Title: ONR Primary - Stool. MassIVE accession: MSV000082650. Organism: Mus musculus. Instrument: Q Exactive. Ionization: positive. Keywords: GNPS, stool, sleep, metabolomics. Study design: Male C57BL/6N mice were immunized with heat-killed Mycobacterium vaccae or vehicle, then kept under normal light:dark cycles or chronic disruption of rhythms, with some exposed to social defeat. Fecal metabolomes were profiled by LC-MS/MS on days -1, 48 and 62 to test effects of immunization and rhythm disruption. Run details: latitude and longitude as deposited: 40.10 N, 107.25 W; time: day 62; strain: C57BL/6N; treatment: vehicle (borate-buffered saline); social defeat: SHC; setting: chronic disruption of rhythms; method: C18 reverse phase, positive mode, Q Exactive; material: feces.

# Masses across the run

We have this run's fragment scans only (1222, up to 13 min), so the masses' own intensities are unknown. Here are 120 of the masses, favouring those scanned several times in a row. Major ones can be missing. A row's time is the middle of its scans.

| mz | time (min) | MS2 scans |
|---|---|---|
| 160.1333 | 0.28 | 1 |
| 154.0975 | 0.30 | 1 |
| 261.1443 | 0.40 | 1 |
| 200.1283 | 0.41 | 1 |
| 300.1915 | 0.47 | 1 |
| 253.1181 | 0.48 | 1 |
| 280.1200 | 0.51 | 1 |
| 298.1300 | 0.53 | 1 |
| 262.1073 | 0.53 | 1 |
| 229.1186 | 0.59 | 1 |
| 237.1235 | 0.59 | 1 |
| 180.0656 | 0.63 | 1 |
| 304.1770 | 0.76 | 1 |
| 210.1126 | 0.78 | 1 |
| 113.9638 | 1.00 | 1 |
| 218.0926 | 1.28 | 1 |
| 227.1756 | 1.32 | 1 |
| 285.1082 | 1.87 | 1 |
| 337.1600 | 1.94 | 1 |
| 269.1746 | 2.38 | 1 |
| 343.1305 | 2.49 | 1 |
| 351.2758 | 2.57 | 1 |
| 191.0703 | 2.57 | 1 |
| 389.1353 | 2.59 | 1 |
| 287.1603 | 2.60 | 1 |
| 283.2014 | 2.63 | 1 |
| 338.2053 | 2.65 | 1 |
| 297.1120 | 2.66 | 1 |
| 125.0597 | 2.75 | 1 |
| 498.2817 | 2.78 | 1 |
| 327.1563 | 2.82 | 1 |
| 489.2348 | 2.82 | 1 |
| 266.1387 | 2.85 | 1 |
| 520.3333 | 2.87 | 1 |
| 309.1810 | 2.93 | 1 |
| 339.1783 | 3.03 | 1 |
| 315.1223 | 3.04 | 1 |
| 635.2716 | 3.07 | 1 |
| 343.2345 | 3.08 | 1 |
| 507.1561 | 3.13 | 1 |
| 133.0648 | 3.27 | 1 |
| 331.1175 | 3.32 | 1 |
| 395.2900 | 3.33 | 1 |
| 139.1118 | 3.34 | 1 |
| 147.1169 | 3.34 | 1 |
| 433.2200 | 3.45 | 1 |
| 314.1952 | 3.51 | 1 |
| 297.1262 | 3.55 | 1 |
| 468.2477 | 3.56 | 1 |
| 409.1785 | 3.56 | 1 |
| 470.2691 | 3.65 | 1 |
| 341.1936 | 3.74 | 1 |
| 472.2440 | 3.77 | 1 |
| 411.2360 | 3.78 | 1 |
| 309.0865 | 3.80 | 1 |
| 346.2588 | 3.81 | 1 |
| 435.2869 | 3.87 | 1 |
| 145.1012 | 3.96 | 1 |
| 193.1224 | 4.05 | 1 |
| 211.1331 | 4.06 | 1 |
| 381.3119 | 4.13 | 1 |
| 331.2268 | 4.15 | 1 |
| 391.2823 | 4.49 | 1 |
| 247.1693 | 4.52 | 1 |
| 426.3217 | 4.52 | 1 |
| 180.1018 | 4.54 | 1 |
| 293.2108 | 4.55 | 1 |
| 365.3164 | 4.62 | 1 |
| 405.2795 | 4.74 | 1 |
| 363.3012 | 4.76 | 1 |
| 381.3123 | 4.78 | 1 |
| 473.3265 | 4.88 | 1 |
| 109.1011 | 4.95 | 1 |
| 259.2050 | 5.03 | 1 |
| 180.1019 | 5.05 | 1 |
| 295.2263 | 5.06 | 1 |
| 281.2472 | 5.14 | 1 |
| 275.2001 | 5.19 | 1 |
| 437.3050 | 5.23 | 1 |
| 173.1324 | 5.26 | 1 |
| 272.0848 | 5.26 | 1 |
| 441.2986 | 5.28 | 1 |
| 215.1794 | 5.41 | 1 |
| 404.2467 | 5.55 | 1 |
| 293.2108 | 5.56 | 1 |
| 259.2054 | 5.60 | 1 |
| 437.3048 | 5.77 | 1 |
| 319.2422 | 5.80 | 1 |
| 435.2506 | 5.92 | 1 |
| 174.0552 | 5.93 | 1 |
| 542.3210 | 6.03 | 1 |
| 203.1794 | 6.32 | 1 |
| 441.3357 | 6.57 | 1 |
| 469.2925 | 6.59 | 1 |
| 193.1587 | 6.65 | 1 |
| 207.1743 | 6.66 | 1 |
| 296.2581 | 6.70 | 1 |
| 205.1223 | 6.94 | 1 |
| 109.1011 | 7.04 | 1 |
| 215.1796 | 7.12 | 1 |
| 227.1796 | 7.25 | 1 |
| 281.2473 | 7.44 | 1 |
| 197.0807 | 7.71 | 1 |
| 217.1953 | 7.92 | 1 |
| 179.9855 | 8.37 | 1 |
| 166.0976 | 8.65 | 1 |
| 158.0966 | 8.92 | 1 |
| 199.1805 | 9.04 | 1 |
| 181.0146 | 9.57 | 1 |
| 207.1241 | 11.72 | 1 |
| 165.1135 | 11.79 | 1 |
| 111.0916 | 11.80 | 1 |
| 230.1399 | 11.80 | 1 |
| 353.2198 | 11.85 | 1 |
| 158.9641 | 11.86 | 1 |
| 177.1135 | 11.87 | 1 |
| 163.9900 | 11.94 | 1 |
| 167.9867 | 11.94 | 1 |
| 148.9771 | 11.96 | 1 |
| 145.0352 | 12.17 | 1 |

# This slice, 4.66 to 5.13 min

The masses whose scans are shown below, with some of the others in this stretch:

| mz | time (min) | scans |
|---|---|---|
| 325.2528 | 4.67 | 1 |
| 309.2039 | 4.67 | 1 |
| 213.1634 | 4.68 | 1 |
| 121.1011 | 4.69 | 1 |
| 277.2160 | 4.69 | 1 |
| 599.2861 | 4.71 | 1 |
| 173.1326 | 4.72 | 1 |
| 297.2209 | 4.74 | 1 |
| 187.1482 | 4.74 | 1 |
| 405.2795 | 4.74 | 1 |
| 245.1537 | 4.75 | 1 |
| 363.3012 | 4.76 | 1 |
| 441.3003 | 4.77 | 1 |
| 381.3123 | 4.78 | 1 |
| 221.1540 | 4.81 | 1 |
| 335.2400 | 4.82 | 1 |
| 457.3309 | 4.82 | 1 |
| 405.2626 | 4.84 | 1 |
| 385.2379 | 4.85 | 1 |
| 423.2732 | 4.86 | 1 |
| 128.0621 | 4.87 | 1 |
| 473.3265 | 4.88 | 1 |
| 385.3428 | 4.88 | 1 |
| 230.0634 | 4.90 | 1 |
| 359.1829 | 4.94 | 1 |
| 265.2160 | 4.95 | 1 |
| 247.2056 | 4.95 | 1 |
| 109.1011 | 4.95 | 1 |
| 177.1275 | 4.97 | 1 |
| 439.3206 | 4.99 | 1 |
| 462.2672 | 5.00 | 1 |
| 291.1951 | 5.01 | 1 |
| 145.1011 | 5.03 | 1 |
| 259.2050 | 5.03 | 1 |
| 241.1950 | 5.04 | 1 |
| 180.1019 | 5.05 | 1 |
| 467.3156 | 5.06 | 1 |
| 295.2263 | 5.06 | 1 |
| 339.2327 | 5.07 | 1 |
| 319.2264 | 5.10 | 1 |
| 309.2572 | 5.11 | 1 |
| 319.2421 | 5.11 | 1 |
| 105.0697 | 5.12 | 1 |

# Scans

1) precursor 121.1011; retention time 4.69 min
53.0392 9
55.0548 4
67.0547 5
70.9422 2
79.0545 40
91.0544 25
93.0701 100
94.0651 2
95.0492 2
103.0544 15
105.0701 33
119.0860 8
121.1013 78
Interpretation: Ion formula C9H13+; adduct and structure open. (p = 1.00).
Annotated peaks:
- 53.0392 C4H5+ (C5H8 lost)
- 67.0547 C5H7+ (C4H6 lost)
- 79.0545 C6H7+ (C3H6 lost)
- 91.0544 C7H7+ (C2H6 lost)
- 93.0701 C7H9+ (C2H4 lost)
- 105.0701 C8H9+ (CH4 lost)
- 121.1013 precursor

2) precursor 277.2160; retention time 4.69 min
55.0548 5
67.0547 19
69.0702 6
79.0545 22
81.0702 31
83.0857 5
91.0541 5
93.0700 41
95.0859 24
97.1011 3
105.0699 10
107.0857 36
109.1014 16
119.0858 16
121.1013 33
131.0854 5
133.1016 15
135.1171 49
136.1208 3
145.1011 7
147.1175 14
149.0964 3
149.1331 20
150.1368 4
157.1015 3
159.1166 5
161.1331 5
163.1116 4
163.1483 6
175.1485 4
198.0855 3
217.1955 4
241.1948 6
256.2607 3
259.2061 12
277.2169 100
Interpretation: Ion formula C18H29O2+; adduct and structure open. (p = 1.00).
Annotated peaks:
- 55.0548 C4H7+
- 67.0547 C5H7+
- 69.0702 C5H9+
- 79.0545 C6H7+
- 81.0702 C6H9+
- 83.0857 C6H11+
- 91.0541 C7H7+
- 93.0700 C7H9+
- 95.0859 C7H11+
- 97.1011 C7H13+
- 105.0699 C8H9+
- 107.0857 C8H11+
- 109.1014 C8H13+
- 119.0858 C9H11+
- 121.1013 C9H13+
- 131.0854 C10H11+
- 133.1016 C10H13+
- 135.1171 C10H15+
- 145.1011 C11H13+
- 147.1175 C11H15+
- 149.0964 C10H13O+
- 149.1331 C11H17+
- 159.1166 C12H15+
- 161.1331 C12H17+
- 163.1116 C11H15O+
- 163.1483 C12H19+
- 175.1485 C13H19+
- 217.1955 C16H25+ (C2H4O2 lost)
- 241.1948 C18H25+ (2 H2O lost)
- 259.2061 C18H27O+ (H2O lost)
- 277.2169 precursor

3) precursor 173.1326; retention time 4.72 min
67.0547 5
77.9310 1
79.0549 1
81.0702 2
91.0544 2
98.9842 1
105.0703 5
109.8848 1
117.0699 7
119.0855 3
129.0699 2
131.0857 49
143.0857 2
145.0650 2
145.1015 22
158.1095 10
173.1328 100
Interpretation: Ion formula C13H17+; adduct and structure open. (p = 1.00).
Annotated peaks:
- 67.0547 C5H7+
- 81.0702 C6H9+ (C7H8 lost)
- 91.0544 C7H7+ (C6H10 lost)
- 105.0703 C8H9+ (C5H8 lost)
- 117.0699 C9H9+ (C4H8 lost)
- 119.0855 C9H11+ (C4H6 lost)
- 131.0857 C10H11+ (C3H6 lost)
- 145.1015 C11H13+ (C2H4 lost)
- 158.1095 C12H14+•
- 173.1328 precursor

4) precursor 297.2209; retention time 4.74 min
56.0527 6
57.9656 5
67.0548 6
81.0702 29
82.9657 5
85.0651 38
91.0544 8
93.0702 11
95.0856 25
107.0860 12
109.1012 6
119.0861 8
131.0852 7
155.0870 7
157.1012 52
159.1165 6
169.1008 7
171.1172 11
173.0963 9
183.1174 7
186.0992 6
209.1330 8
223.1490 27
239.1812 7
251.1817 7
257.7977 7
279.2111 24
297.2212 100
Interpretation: Ion formula C21H29O+; adduct and structure open. (p = 0.99). Class: Steroids and steroid derivatives.
Annotated peaks:
- 67.0548 C5H7+
- 81.0702 C6H9+
- 85.0651 C5H9O+
- 91.0544 C7H7+
- 93.0702 C7H9+
- 95.0856 C7H11+
- 107.0860 C8H11+
- 109.1012 C8H13+
- 119.0861 C9H11+
- 131.0852 C10H11+
- 157.1012 C12H13+
- 159.1165 C12H15+
- 169.1008 C13H13+
- 171.1172 C13H15+
- 173.0963 C12H13O+
- 183.1174 C14H15+
- 209.1330 C16H17+ (C5H12O lost)
- 223.1490 C17H19+ (C4H10O lost)
- 279.2111 C21H27+ (H2O lost)
- 297.2212 precursor

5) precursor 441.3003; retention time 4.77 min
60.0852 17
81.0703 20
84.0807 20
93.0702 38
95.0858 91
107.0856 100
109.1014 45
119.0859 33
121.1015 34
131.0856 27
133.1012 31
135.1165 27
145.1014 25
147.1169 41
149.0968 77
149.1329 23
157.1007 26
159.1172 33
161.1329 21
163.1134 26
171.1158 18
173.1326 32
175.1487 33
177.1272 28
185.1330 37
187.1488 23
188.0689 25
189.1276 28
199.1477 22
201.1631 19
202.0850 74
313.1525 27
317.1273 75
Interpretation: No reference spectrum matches. Formula: undetermined. Low-mass fragments fit 173.1326 C13H17+, 161.1329 C12H17+, 159.1172 C12H15+, 157.1007 C12H13+, 149.1329 C11H17+, 149.0968 C10H13O+, 147.1169 C11H15+, 145.1014 C11H13+, 135.1165 C10H15+, 133.1012 C10H13+, 131.0856 C10H11+, 121.1015 C9H13+, 119.0859 C9H11+, 109.1014 C8H13+, 107.0856 C8H11+, 95.0858 C7H11+, 93.0702 C7H9+, 84.0807 C5H10N+, 81.0703 C6H9+. Possible markers: 84.0807 (lysine or pipecolate immonium).

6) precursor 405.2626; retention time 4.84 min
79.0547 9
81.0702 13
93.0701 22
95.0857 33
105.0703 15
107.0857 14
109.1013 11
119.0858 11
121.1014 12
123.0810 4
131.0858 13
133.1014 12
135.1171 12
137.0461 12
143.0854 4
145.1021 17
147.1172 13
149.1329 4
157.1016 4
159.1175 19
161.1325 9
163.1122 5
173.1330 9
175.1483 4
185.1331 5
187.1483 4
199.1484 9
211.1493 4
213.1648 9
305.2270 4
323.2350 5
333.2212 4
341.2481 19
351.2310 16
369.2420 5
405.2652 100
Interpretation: C24H37O5+; most likely C24H36O5 as [M+H]+. No structure assigned. (p = 0.85). Class: Steroids and steroid derivatives.
Chance of each structure for C24H36O5 [M+H]+:
- 6,7-diketolithocholic acid, CC(CCC(=O)O)C1CCC2C3C(=O)C(=O)C4CC(O)CCC4(C)C3CCC12C, p=0.05
- CC(CCC(=O)O)C1CCC2C3CCC4CC(O)C(=O)C(=O)C4(C)C3CCC12C, p=0.04
- 2beta,3beta-Dihydroxy-6-oxo-5alpha-chol-7-en-24-oic acid, CC(CCC(=O)O)C1CCC2C3=CC(=O)C4CC(O)C(O)CC4(C)C3CCC21C, p=0.04
- none of these, p=0.87
Annotated peaks:
- 79.0547 C6H7+
- 81.0702 C6H9+
- 93.0701 C7H9+
- 95.0857 C7H11+
- 105.0703 C8H9+
- 107.0857 C8H11+
- 109.1013 C8H13+
- 119.0858 C9H11+
- 121.1014 C9H13+
- 123.0810 C8H11O+
- 131.0858 C10H11+
- 133.1014 C10H13+
- 135.1171 C10H15+
- 143.0854 C11H11+
- 145.1021 C11H13+
- 147.1172 C11H15+
- 149.1329 C11H17+
- 157.1016 C12H13+
- 159.1175 C12H15+
- 161.1325 C12H17+
- 163.1122 C11H15O+
- 173.1330 C13H17+
- 175.1483 C13H19+
- 185.1331 C14H17+
- 187.1483 C14H19+
- 199.1484 C15H19+
- 211.1493 C16H19+
- 213.1648 C16H21+
- 305.2270 C23H29+
- 333.2212 C24H29O+
- 341.2481 C23H33O2+ (CH2O2 + H2O lost)
- 351.2310 C24H31O2+ (3 H2O lost)
- 369.2420 C24H33O3+ (2 H2O lost)
- 405.2652 precursor

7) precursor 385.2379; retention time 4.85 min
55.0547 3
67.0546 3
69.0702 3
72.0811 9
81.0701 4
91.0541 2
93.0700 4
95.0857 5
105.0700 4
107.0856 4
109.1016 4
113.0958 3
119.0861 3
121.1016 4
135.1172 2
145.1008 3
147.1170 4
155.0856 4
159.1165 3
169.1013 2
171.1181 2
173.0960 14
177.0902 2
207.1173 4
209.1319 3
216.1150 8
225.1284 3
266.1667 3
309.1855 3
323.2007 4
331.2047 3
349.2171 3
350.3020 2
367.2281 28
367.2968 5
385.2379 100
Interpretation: Ion formula C24H33O4+; adduct and structure open. (p = 0.99). Class: Steroids and steroid derivatives.
Annotated peaks:
- 55.0547 C4H7+
- 67.0546 C5H7+
- 69.0702 C5H9+
- 81.0701 C6H9+
- 91.0541 C7H7+
- 93.0700 C7H9+
- 95.0857 C7H11+
- 105.0700 C8H9+
- 107.0856 C8H11+
- 109.1016 C8H13+
- 113.0958 C7H13O+
- 119.0861 C9H11+
- 121.1016 C9H13+
- 135.1172 C10H15+
- 145.1008 C11H13+
- 147.1170 C11H15+
- 155.0856 C12H11+
- 159.1165 C12H15+
- 169.1013 C13H13+
- 173.0960 C12H13O+
- 207.1173 C16H15+
- 209.1319 C16H17+
- 216.1150 C14H16O2+•
- 225.1284 C16H17O+
- 266.1667 C19H22O+•
- 309.1855 C21H25O2+ (C3H8O2 lost)
- 323.2007 C22H27O2+ (C2H6O2 lost)
- 331.2047 C24H27O+ (3 H2O lost)
- 349.2171 C24H29O2+ (2 H2O lost)
- 367.2281 C24H31O3+ (H2O lost)
- 385.2379 precursor

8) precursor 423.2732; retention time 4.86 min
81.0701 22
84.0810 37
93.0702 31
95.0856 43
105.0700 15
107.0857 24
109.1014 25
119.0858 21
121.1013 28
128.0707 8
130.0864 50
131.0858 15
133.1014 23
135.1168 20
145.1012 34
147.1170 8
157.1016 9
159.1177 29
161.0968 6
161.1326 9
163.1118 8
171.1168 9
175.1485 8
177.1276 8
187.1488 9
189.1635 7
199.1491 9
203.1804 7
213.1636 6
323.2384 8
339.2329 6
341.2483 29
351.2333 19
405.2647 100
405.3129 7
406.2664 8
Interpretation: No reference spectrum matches. Formula: undetermined. Low-mass fragments fit 171.1168 C13H15+, 163.1118 C11H15O+, 161.1326 C12H17+, 157.1016 C12H13+, 147.1170 C11H15+, 145.1012 C11H13+, 135.1168 C10H15+, 133.1014 C10H13+, 131.0858 C10H11+, 130.0864 C6H12NO2+, 128.0707 C6H10NO2+, 121.1013 C9H13+, 119.0858 C9H11+, 109.1014 C8H13+, 107.0857 C8H11+, 105.0700 C8H9+, 95.0856 C7H11+, 93.0702 C7H9+, 84.0810 C5H10N+, 81.0701 C6H9+. Possible markers: 84.0810 (lysine or pipecolate immonium).

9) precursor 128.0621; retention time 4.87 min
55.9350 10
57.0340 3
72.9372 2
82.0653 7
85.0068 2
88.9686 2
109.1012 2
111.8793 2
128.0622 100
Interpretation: Likely inorganic or metal-containing ion. This scan alone may not settle the call. (p = 0.76)

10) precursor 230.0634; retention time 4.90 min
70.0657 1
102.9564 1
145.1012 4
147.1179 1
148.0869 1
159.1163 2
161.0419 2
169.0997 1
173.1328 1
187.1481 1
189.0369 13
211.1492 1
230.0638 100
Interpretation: Tentative composition C13H12NOS+. This scan alone may not settle the call. (p = 0.70).
Annotated peaks:
- 161.0419 C10H9S+ (C3H3NO lost)
- 189.0369 C11H9OS+ (C2H3N lost)
- 230.0638 precursor

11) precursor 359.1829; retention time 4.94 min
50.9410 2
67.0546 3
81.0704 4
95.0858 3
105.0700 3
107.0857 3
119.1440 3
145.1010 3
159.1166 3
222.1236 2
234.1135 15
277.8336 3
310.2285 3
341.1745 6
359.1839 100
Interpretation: Tentative composition C19H28NaO5+.

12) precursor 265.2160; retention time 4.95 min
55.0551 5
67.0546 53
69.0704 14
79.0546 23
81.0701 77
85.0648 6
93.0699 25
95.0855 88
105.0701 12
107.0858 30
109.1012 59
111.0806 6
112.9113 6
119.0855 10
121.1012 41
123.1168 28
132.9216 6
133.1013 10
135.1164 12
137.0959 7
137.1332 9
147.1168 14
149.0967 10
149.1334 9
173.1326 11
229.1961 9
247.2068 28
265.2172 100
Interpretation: Ion formula C17H29O2+; adduct and structure open. (p = 1.00). Class: Fatty Acyls.
Annotated peaks:
- 55.0551 C4H7+
- 67.0546 C5H7+
- 69.0704 C5H9+
- 79.0546 C6H7+
- 81.0701 C6H9+
- 85.0648 C5H9O+
- 93.0699 C7H9+
- 95.0855 C7H11+
- 105.0701 C8H9+
- 107.0858 C8H11+
- 109.1012 C8H13+
- 111.0806 C7H11O+
- 119.0855 C9H11+
- 121.1012 C9H13+
- 123.1168 C9H15+
- 133.1013 C10H13+
- 135.1164 C10H15+
- 137.0959 C9H13O+
- 137.1332 C10H17+
- 147.1168 C11H15+
- 149.0967 C10H13O+
- 149.1334 C11H17+
- 229.1961 C17H25+ (2 H2O lost)
- 247.2068 C17H27O+ (H2O lost)
- 265.2172 precursor

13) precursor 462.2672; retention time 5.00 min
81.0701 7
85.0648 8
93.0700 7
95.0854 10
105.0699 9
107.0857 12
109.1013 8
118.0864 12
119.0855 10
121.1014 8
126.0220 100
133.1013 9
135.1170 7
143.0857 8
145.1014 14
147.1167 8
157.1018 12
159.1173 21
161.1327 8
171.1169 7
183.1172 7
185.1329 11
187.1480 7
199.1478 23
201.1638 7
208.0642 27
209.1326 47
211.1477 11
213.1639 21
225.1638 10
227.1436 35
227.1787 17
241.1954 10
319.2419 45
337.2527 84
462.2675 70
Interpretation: Tentative composition C26H40NO4S+. (p = 0.64).
Annotated peaks:
- 81.0701 C6H9+
- 85.0648 C5H9O+
- 93.0700 C7H9+
- 95.0854 C7H11+
- 105.0699 C8H9+
- 107.0857 C8H11+
- 109.1013 C8H13+
- 118.0864 C5H12NO2+
- 119.0855 C9H11+
- 121.1014 C9H13+
- 126.0220 C2H8NO3S+
- 133.1013 C10H13+
- 135.1170 C10H15+
- 143.0857 C11H11+
- 145.1014 C11H13+
- 147.1167 C11H15+
- 157.1018 C12H13+
- 159.1173 C12H15+
- 161.1327 C12H17+
- 171.1169 C13H15+
- 183.1172 C14H15+
- 185.1329 C14H17+
- 187.1480 C14H19+
- 199.1478 C15H19+
- 201.1638 C15H21+
- 208.0642 C7H14NO4S+
- 209.1326 C16H17+
- 211.1477 C16H19+
- 213.1639 C16H21+
- 225.1638 C17H21+
- 227.1436 C16H19O+
- 227.1787 C17H23+
- 241.1954 C18H25+
- 319.2419 C24H31+
- 337.2527 C24H33O+
- 462.2675 precursor

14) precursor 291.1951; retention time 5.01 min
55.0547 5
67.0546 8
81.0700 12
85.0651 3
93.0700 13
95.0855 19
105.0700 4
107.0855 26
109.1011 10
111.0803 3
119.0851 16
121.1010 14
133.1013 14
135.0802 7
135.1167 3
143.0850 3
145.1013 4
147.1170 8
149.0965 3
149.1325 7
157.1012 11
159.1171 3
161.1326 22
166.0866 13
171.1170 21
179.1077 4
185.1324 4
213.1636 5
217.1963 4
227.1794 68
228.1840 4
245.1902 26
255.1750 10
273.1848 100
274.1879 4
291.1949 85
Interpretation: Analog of 5-[(8aS)-2,5,5,8a-tetramethyl-3-oxo-4a,6,7,8-tetrahydro-4H-naphthalen-1-yl]-3-methylpentanoic acid (CC1=C(CCC(C)CC(=O)O)C2(C)CCCC(C)(C)C2CC1=O); mass difference -30.0470, -C2H6. Likely C18H26O3, observed as [M+H]+. The formula is firmer than the structure.
Annotated peaks:
- 55.0547 C4H7+
- 67.0546 C5H7+
- 81.0700 C6H9+
- 93.0700 C7H9+
- 95.0855 C7H11+
- 105.0700 C8H9+
- 107.0855 C8H11+
- 109.1011 C8H13+
- 119.0851 C9H11+
- 121.1010 C9H13+
- 133.1013 C10H13+
- 135.0802 C9H11O+
- 143.0850 C11H11+
- 145.1013 C11H13+
- 147.1170 C11H15+
- 149.0965 C10H13O+
- 149.1325 C11H17+
- 157.1012 C12H13+
- 161.1326 C12H17+
- 171.1170 C13H15+
- 179.1077 C11H15O2+
- 213.1636 C16H21+ (C2H6O3 lost)
- 227.1794 C17H23+ (CH2O2 + H2O lost)
- 245.1902 C17H25O+ (CH2O2 lost)
- 255.1750 C18H23O+ (2 H2O lost)
- 273.1848 C18H25O2+ (H2O lost)
- 291.1949 precursor

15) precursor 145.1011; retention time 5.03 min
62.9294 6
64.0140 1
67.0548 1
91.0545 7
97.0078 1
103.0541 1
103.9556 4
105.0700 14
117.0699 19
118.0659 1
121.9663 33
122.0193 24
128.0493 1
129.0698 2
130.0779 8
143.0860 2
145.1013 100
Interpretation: Ion formula C11H13+; adduct and structure open. This scan alone may not settle the call.

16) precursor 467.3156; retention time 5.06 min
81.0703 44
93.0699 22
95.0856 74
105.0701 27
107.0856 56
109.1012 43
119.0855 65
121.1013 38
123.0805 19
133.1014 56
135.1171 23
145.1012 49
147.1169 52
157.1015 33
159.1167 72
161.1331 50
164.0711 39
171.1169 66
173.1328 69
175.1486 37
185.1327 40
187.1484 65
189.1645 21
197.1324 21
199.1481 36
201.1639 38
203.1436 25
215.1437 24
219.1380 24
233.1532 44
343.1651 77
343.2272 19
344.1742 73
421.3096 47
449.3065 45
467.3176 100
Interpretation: Tentative composition C30H43O4+. (p = 0.78).
Annotated peaks:
- 81.0703 C6H9+
- 93.0699 C7H9+
- 95.0856 C7H11+
- 105.0701 C8H9+
- 107.0856 C8H11+
- 109.1012 C8H13+
- 119.0855 C9H11+
- 121.1013 C9H13+
- 123.0805 C8H11O+
- 133.1014 C10H13+
- 135.1171 C10H15+
- 145.1012 C11H13+
- 147.1169 C11H15+
- 157.1015 C12H13+
- 159.1167 C12H15+
- 161.1331 C12H17+
- 171.1169 C13H15+
- 173.1328 C13H17+
- 175.1486 C13H19+
- 185.1327 C14H17+
- 187.1484 C14H19+
- 189.1645 C14H21+
- 197.1324 C15H17+
- 199.1481 C15H19+
- 201.1639 C15H21+
- 203.1436 C14H19O+
- 215.1437 C15H19O+
- 219.1380 C14H19O2+
- 233.1532 C15H21O2+
- 343.2272 C22H31O3+
- 421.3096 C29H41O2+ (CH2O2 lost)
- 449.3065 C30H41O3+ (H2O lost)
- 467.3176 precursor

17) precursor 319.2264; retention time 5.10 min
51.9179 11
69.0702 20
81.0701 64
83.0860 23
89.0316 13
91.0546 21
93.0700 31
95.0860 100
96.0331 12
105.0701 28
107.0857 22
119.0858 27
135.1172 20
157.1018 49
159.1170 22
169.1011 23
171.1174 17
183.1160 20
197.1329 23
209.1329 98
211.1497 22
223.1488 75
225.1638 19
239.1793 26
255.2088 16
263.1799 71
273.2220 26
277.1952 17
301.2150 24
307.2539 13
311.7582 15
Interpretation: Ion formula C20H31O3+; adduct and structure open. (p = 1.00).
Annotated peaks:
- 69.0702 C5H9+
- 81.0701 C6H9+
- 83.0860 C6H11+
- 91.0546 C7H7+
- 93.0700 C7H9+
- 95.0860 C7H11+
- 105.0701 C8H9+
- 107.0857 C8H11+
- 119.0858 C9H11+
- 135.1172 C10H15+
- 157.1018 C12H13+
- 159.1170 C12H15+
- 169.1011 C13H13+
- 171.1174 C13H15+
- 223.1488 C17H19+
- 225.1638 C17H21+
- 239.1793 C18H23+
- 273.2220 C19H29O+ (CH2O2 lost)

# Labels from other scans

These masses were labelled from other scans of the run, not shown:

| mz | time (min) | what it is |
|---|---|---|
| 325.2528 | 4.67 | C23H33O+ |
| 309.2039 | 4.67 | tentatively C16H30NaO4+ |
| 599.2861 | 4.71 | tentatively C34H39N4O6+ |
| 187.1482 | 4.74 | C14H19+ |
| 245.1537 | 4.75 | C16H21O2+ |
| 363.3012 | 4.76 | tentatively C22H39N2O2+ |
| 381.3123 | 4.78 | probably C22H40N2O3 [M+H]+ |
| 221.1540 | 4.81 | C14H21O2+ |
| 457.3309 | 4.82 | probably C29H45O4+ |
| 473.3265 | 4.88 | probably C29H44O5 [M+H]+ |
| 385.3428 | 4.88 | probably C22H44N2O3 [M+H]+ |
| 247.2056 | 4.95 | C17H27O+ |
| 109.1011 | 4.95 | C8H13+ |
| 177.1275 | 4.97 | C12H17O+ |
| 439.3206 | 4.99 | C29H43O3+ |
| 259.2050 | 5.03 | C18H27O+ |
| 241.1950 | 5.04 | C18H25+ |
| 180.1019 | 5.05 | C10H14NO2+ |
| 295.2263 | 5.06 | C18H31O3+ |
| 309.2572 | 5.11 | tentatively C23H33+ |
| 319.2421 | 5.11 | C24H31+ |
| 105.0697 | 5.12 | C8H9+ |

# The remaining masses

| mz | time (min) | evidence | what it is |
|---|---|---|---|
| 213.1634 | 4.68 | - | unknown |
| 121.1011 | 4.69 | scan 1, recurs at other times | C9H13+ (perhaps background, or a peak's tail) |
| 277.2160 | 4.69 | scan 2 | C18H29O2+ |
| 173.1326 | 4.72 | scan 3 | C13H17+ |
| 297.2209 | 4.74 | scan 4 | C21H29O+ |
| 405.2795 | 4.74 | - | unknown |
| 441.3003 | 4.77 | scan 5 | unknown |
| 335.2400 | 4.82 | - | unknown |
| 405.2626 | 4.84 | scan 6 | probably C24H36O5 [M+H]+ |
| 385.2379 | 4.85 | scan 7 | C24H33O4+ |
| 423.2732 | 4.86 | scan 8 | unknown |
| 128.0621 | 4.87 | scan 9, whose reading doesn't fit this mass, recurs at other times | unknown (perhaps background, or a peak's tail) |
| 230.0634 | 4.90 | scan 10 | tentatively C13H12NOS+ |
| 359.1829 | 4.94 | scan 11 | tentatively C19H28NaO5+ |
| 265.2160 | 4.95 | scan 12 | C17H29O2+ |
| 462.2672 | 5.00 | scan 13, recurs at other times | tentatively C26H40NO4S+ (perhaps background, or a peak's tail) |
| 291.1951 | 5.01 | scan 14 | probably C18H26O3 [M+H]+ |
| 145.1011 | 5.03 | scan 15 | probably C11H13+ |
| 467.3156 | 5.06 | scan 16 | tentatively C30H43O4+ |
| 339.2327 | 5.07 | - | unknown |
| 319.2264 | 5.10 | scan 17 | C20H31O3+ |